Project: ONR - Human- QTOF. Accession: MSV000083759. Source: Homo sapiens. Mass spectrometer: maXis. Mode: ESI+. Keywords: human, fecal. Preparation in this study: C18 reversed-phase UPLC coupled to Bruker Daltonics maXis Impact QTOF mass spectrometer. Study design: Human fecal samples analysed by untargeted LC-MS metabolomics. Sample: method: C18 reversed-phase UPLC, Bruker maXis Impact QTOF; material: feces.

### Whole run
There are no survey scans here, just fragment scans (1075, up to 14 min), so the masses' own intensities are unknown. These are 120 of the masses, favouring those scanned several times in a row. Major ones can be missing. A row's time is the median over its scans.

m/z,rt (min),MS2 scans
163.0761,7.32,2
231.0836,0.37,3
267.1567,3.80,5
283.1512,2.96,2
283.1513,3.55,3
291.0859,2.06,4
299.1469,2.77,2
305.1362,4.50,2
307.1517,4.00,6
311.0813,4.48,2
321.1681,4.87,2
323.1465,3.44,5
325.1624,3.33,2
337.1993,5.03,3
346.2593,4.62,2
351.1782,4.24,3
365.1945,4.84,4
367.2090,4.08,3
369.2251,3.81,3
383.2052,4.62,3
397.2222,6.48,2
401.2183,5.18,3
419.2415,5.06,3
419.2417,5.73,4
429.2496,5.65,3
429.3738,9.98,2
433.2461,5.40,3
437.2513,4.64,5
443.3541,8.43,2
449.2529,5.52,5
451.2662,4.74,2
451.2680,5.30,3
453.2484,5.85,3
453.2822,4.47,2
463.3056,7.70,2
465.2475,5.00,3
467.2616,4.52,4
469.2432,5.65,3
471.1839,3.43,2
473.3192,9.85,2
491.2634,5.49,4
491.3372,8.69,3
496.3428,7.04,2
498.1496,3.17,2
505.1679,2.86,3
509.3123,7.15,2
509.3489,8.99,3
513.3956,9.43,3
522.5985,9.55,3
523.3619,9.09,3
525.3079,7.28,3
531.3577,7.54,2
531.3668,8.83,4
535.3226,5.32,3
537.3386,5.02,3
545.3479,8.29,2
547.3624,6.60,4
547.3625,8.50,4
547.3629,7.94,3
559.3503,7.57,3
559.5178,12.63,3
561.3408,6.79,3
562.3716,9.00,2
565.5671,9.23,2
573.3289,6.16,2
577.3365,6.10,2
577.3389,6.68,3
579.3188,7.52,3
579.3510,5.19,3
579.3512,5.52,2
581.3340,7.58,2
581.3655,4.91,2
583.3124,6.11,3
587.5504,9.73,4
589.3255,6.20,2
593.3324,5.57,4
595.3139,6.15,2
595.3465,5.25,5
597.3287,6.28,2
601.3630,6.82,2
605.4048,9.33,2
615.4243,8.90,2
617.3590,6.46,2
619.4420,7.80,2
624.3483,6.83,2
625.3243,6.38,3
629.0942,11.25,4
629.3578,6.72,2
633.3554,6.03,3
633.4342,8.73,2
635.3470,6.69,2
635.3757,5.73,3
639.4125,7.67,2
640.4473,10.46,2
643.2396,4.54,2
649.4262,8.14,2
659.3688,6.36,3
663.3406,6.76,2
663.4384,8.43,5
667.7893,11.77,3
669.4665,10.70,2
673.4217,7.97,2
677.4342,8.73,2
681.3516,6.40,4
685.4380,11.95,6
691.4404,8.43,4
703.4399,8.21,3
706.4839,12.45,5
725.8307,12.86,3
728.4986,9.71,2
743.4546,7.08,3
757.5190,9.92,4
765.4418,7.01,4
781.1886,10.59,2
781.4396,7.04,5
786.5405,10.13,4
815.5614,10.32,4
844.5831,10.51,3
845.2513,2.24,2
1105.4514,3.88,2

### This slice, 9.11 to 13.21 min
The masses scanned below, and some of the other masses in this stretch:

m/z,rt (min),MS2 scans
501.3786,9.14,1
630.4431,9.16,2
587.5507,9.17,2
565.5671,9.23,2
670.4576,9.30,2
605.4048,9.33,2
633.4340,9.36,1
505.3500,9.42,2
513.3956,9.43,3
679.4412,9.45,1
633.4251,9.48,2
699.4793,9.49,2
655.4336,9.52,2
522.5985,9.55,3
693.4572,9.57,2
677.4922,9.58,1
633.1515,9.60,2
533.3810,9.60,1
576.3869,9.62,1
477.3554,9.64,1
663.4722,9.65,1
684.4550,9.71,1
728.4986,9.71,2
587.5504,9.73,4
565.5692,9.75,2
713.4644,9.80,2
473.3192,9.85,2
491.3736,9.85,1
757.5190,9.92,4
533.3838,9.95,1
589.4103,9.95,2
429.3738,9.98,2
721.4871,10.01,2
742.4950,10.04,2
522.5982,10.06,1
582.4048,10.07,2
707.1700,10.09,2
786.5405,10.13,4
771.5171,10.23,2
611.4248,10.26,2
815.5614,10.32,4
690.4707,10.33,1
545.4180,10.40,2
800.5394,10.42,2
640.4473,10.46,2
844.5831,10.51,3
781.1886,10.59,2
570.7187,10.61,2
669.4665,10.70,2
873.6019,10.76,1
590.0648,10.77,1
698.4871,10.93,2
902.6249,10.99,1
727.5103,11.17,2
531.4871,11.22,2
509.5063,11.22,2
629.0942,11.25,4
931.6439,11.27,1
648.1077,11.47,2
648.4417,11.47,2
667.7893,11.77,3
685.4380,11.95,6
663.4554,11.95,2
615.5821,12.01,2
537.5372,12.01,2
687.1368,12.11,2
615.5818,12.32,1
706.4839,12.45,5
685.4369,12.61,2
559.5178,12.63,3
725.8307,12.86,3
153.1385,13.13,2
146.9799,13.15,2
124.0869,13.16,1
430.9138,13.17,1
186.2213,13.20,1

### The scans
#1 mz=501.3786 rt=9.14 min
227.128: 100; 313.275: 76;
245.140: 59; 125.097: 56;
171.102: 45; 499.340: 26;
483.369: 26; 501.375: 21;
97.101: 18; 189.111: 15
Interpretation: Ion formula probably C28H53O7+.
Fragment ions: 97.101 C7H13+; 171.102 C9H15O3+; 189.111 C9H17O4+; 227.128 C12H19O4+; 245.140 C12H21O5+; 313.275 C19H37O3+; 483.369 C28H51O6+; 501.375 C28H53O7+ (precursor)

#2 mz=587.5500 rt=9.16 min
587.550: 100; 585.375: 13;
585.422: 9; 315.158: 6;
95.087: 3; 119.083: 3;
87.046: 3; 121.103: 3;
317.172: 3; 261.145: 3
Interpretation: The ion is C36H72N2NaO2+. Another ion of the same compound would help confirm this.

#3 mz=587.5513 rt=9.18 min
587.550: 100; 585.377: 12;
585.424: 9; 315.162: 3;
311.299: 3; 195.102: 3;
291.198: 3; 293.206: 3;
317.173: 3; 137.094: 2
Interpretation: The ion is C36H72N2NaO2+. Another ion of the same compound would help confirm this.

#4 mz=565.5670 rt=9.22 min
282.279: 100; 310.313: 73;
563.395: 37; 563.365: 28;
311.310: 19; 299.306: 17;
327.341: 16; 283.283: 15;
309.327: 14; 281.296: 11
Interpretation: Likely N-[2-(hexadecanoylamino)ethyl]octadecanamide, CCCCCCCCCCCCCCCCCC(=O)NCCNC(=O)CCCCCCCCCCCCCCC or a close isomer (C36H72N2O2, [M+H]+). Estimated probability 0.71.
Fragment ions: 281.296 C18H37N2+; 282.279 C18H36NO+; 299.306 C18H39N2O+; 309.327 C20H41N2+; 310.313 C20H40NO+

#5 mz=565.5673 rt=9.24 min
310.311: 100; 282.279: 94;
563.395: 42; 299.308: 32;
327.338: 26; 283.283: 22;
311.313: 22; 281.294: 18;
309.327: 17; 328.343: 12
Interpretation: Likely N-[2-(hexadecanoylamino)ethyl]octadecanamide, CCCCCCCCCCCCCCCCCC(=O)NCCNC(=O)CCCCCCCCCCCCCCC or a close isomer (C36H72N2O2, [M+H]+). Estimated probability 0.72.
Fragment ions: 281.294 C18H37N2+; 282.279 C18H36NO+; 299.308 C18H39N2O+; 309.327 C20H41N2+; 310.311 C20H40NO+; 327.338 C20H43N2O+

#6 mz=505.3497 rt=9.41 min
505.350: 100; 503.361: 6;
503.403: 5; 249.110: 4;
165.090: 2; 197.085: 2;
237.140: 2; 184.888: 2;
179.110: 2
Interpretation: Ion formula probably C28H50NaO6+. A better scan would help confirm this.

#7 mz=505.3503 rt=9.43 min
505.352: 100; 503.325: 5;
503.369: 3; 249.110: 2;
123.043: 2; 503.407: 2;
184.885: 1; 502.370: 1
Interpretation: Ion formula probably C28H50NaO6+. A better scan would help confirm this.

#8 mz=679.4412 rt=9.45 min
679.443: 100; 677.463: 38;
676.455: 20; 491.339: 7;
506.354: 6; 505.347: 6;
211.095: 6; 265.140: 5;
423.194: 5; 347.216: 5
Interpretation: The ion is C36H64NaO10+.

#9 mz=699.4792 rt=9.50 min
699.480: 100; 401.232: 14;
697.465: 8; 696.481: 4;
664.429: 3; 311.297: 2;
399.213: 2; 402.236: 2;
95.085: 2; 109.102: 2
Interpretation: Ion formula probably C40H68NaO8+. A better scan would help confirm this. Estimated probability 0.70.
Fragment ions: 95.085 C7H11+; 109.102 C8H13+; 311.297 C20H39O2+; 399.213 C22H32NaO5+; 699.480 C40H68NaO8+ (precursor)

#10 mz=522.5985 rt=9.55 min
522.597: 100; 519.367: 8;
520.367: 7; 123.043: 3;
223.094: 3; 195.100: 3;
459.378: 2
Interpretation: Ion formula probably C36H76N+.

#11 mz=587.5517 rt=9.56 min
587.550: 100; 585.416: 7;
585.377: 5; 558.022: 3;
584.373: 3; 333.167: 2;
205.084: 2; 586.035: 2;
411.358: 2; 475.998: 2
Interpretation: The ion is C36H72N2NaO2+. Another ion of the same compound would help confirm this.

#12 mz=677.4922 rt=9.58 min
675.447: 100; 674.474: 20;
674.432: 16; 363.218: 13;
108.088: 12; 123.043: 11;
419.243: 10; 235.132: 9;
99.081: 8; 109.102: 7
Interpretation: Ion formula probably C40H69O8+. Another ion of the same compound would help confirm this.

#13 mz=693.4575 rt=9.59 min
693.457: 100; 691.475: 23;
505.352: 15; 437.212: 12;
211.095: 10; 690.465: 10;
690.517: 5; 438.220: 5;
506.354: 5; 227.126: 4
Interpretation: The ion is C37H66NaO10+. Estimated probability 0.94.
Fragment ions: 437.212 C21H34NaO8+; 693.457 C37H66NaO10+ (precursor)

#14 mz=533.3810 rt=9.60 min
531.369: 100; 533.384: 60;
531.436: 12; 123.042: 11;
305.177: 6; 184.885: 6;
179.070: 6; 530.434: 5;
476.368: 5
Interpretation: Ion formula probably C30H54NaO6+. A better scan would help confirm this.

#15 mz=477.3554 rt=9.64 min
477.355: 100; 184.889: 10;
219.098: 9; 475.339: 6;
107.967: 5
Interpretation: Ion formula probably C27H50NaO5+. Another ion of the same compound would help confirm this.

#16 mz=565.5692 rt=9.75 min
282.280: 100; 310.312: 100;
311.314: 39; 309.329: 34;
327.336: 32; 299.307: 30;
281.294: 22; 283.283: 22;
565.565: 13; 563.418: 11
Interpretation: Likely N-[2-(hexadecanoylamino)ethyl]octadecanamide, CCCCCCCCCCCCCCCCCC(=O)NCCNC(=O)CCCCCCCCCCCCCCC or a close isomer (C36H72N2O2, [M+H]+). Estimated probability 0.72.
Fragment ions: 281.294 C18H37N2+; 282.280 C18H36NO+; 299.307 C18H39N2O+; 309.329 C20H41N2+; 310.312 C20H40NO+; 327.336 C20H43N2O+; 565.565 C36H73N2O2+ (precursor)

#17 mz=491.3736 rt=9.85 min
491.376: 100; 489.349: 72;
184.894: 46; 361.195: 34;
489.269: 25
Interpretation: Ion formula probably C30H51O5+.

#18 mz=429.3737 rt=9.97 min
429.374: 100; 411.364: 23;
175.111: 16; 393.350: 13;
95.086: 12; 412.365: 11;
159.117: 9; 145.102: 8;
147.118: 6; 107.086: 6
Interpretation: Tentatively CCC(CCC(C)C1CCC2C3C(=O)C=C4CC(O)CCC4(C)C3CCC12C)C(C)C or a related isomer (C29H48O2, [M+H]+). Estimated probability 0.51.
Structure candidates for C29H48O2 [M+H]+, most likely first: CCC(CCC(C)C1CCC2C3C(=O)C=C4CC(O)CCC4(C)C3CCC12C)C(C)C, p=24%; 6alpha-hydroxystigmast-4-en-3-one, CCC(CCC(C)C1CCC2C3CC(O)C4=CC(=O)CCC4(C)C3CCC12C)C(C)C, p=10%; CCC(CCC(C)C1CCC2C3C(C=O)=C4CC(O)CCC4(C)C3CCC12C)C(C)C, p=5%; none of these, p=61%
Fragment ions: 95.086 C7H11+; 107.086 C8H11+; 145.102 C11H13+; 147.118 C11H15+; 159.117 C12H15+; 175.111 C12H15O+; 393.350 C29H45+; 411.364 C29H47O+; 429.374 C29H49O2+ (precursor)

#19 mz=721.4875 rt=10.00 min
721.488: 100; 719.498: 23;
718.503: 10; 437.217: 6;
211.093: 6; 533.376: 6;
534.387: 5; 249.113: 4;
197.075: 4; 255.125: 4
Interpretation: Ion formula probably C39H70NaO10+. A better scan would help confirm this.

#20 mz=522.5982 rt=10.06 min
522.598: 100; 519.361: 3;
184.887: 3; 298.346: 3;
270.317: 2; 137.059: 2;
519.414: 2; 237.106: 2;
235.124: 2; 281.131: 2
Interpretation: Ion formula probably C36H76N+.

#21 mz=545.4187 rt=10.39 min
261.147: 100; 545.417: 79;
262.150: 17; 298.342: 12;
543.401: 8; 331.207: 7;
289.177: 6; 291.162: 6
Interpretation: Ion C32H58NaO5+, likely [M+Na]+ of C32H58O5; structure open. Estimated probability 0.86.
Structure candidates for C32H58O5 [M+Na]+, most likely first: CCCCCCCCCCCCCCCCCC(=O)OC1CCC(C)C23OC(C)C(CC(O)C12C)C3O (in silico), p=4%; CCCCCCCCCCCCCCCCCC(=O)OC1CCC(O)C2CC(=O)OC(C)CCCCC12 (in silico), p=3%; CCCCCCCCCCCCCCCCCOC1OC2OC3(C)CCC4C(C)CCC(C1C)C24OO3 (in silico), p=3%; none of these, p=90%

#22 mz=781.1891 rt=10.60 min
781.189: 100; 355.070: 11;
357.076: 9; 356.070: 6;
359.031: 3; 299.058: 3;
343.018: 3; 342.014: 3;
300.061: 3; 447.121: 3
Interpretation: Likely siloxane background ion. A better scan would help confirm this. Estimated probability 0.93.

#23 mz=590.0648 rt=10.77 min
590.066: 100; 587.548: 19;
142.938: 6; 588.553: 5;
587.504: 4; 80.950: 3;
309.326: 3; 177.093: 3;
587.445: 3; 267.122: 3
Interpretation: Likely inorganic or metal-containing ion. A better scan would help confirm this. Estimated probability 0.78.

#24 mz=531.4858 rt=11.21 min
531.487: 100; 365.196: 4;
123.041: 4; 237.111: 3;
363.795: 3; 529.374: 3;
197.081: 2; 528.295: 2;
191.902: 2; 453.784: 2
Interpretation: The ion is C32H64N2NaO2+. Another ion of the same compound would help confirm this.

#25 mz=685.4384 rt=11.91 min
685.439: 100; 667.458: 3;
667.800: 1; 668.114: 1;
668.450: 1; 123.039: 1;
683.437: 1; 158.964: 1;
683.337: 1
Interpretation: The ion is C42H63NaO4P+. Another ion of the same compound would help confirm this.

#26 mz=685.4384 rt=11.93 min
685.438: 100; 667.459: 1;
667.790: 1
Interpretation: The ion is C42H63NaO4P+. Another ion of the same compound would help confirm this.

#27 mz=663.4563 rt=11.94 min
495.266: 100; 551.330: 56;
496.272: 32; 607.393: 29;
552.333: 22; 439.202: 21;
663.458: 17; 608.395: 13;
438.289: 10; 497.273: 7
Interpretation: Tentative: Tris(2,4-di-tert-butylphenyl)phosphate (C42H63O4P, [M+H]+), CC(C)(C)c1ccc(OP(=O)(Oc2ccc(C(C)(C)C)cc2C(C)(C)C)Oc2ccc(C(C)(C)C)cc2C(C)(C)C)c(C(C)(C)C)c1, or a close isomer.
Fragment ions: 439.202 C26H32O4P+; 495.266 C30H40O4P+; 551.330 C34H48O4P+; 607.393 C38H56O4P+; 663.458 C42H64O4P+ (precursor)

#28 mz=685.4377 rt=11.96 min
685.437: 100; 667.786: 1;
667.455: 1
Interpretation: Appears at about the same time as scan 27, and the two masses fit one molecule, C42H63O4P, as [M+H]+ there and [M+Na]+ here. So this ion is probably C42H63NaO4P+.

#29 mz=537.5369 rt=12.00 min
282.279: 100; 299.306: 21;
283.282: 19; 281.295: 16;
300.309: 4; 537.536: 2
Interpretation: Tentatively N-[2-(hexadecanoylamino)ethyl]hexadecanamide, CCCCCCCCCCCCCCCC(=O)NCCNC(=O)CCCCCCCCCCCCCCC or a related isomer (C34H68N2O2, [M+H]+). Estimated probability 0.68. Class: Fatty Acyls.
Fragment ions: 281.295 C18H37N2+; 282.279 C18H36NO+; 299.306 C18H39N2O+; 537.536 C34H69N2O2+ (precursor)

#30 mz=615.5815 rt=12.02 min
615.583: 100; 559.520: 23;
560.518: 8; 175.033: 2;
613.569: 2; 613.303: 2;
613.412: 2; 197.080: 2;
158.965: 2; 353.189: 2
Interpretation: Likely inorganic or metal-containing ion. Estimated probability 0.80.

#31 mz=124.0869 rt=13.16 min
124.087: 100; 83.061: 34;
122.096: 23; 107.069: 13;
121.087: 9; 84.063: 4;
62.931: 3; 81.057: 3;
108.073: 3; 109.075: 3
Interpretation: Ion formula probably C6H10N3+.

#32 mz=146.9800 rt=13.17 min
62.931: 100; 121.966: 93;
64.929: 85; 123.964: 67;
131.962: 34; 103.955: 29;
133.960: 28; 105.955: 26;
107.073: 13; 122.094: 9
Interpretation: Likely inorganic or metal-containing ion. Estimated probability 0.80.

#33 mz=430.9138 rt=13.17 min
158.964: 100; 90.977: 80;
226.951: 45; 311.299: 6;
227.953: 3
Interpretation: Likely salt cluster ion. Estimated probability 0.80.

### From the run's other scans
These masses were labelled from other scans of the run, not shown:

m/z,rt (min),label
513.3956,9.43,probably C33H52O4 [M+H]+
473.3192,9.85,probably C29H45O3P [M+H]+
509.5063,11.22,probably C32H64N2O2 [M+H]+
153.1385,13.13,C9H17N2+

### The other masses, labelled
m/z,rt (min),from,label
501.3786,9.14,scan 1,tentatively C28H53O7+
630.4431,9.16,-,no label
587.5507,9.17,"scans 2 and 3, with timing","probably [M+Na]+ of the molecule that gives 565.5671 (likely N-[2-(hexadecanoylamino)ethyl]octadecanamide or an isomer), usually a lab contaminant"
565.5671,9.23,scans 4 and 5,"likely N-[2-(hexadecanoylamino)ethyl]octadecanamide or an isomer, C36H72N2O2 [M+H]+, usually a lab contaminant"
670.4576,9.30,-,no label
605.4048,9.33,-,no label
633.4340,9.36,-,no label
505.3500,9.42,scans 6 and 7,tentatively C28H50NaO6+
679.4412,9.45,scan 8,probably C36H64NaO10+
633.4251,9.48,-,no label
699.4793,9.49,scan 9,tentatively C40H68NaO8+
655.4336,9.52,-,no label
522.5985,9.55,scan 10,tentatively C36H76N+
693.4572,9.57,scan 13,C37H66NaO10+
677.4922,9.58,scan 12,tentatively C40H69O8+
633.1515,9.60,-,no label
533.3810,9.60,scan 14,tentatively C30H54NaO6+
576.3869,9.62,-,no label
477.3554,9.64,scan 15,tentatively C27H50NaO5+
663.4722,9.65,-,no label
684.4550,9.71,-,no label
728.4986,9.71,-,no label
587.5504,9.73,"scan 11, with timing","probably [M+Na]+ of the molecule that gives 565.5692 (likely N-[2-(hexadecanoylamino)ethyl]octadecanamide or an isomer), usually a lab contaminant"
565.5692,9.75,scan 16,"likely N-[2-(hexadecanoylamino)ethyl]octadecanamide or an isomer, C36H72N2O2 [M+H]+, usually a lab contaminant"
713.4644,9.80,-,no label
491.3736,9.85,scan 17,tentatively C30H51O5+
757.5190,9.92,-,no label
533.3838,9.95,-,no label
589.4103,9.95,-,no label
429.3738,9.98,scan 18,"tentatively CCC(CCC(C)C1CCC2C3C(=O)C=C4CC(O)CCC4(C)C3CCC12C)C(C)C or an isomer, C29H48O2 [M+H]+"
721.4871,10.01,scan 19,tentatively C39H70NaO10+
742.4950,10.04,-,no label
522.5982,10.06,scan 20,tentatively C36H76N+
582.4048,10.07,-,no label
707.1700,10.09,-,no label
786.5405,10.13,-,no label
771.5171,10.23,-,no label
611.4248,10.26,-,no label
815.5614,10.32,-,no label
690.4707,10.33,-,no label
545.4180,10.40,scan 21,probably C32H58O5 [M+Na]+
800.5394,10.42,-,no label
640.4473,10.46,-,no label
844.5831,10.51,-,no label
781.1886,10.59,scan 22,probably a siloxane background ion
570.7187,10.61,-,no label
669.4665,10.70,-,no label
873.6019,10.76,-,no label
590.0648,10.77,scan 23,probably an inorganic or metal-containing ion
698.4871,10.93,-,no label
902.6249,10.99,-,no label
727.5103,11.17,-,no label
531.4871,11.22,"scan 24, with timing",probably [M+Na]+ of the molecule that gives 509.5063 (C32H64N2O2)
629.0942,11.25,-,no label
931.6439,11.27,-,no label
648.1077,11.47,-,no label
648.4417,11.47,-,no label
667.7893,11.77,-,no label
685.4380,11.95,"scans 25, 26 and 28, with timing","probably [M+Na]+ of the molecule that gives 663.4554 (tentatively Tris(2,4-di-tert-butylphenyl)phosphate or an isomer), usually a lab contaminant"
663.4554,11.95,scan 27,"tentatively Tris(2,4-di-tert-butylphenyl)phosphate or an isomer, C42H63O4P [M+H]+, usually a lab contaminant"
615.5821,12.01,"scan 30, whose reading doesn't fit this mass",no label
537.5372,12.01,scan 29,"tentatively N-[2-(hexadecanoylamino)ethyl]hexadecanamide or an isomer, C34H68N2O2 [M+H]+, usually a lab contaminant"
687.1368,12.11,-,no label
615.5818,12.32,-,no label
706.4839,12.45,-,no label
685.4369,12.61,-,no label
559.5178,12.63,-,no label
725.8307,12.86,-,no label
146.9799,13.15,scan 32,probably an inorganic or metal-containing ion
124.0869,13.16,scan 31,tentatively C6H10N3+
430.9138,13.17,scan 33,probably a salt cluster ion
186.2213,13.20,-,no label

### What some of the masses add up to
- At 9.23 min, 2 masses probably come from one molecule, likely N-[2-(hexadecanoylamino)ethyl]octadecanamide or an isomer (C36H72N2O2), usually a lab contaminant: 565.5671 [M+H]+ and 587.5507 [M+Na]+.
- At 9.75 min, 2 masses probably come from one molecule, likely N-[2-(hexadecanoylamino)ethyl]octadecanamide or an isomer (C36H72N2O2), usually a lab contaminant: 565.5692 [M+H]+ and 587.5504 [M+Na]+.
- At 11.22 min, 2 masses probably come from one molecule, C32H64N2O2: 509.5063 [M+H]+ and 531.4871 [M+Na]+.
- At 11.95 min, 2 masses probably come from one molecule, tentatively Tris(2,4-di-tert-butylphenyl)phosphate or an isomer (C42H63O4P), usually a lab contaminant: 663.4554 [M+H]+ and 685.4380 [M+Na]+.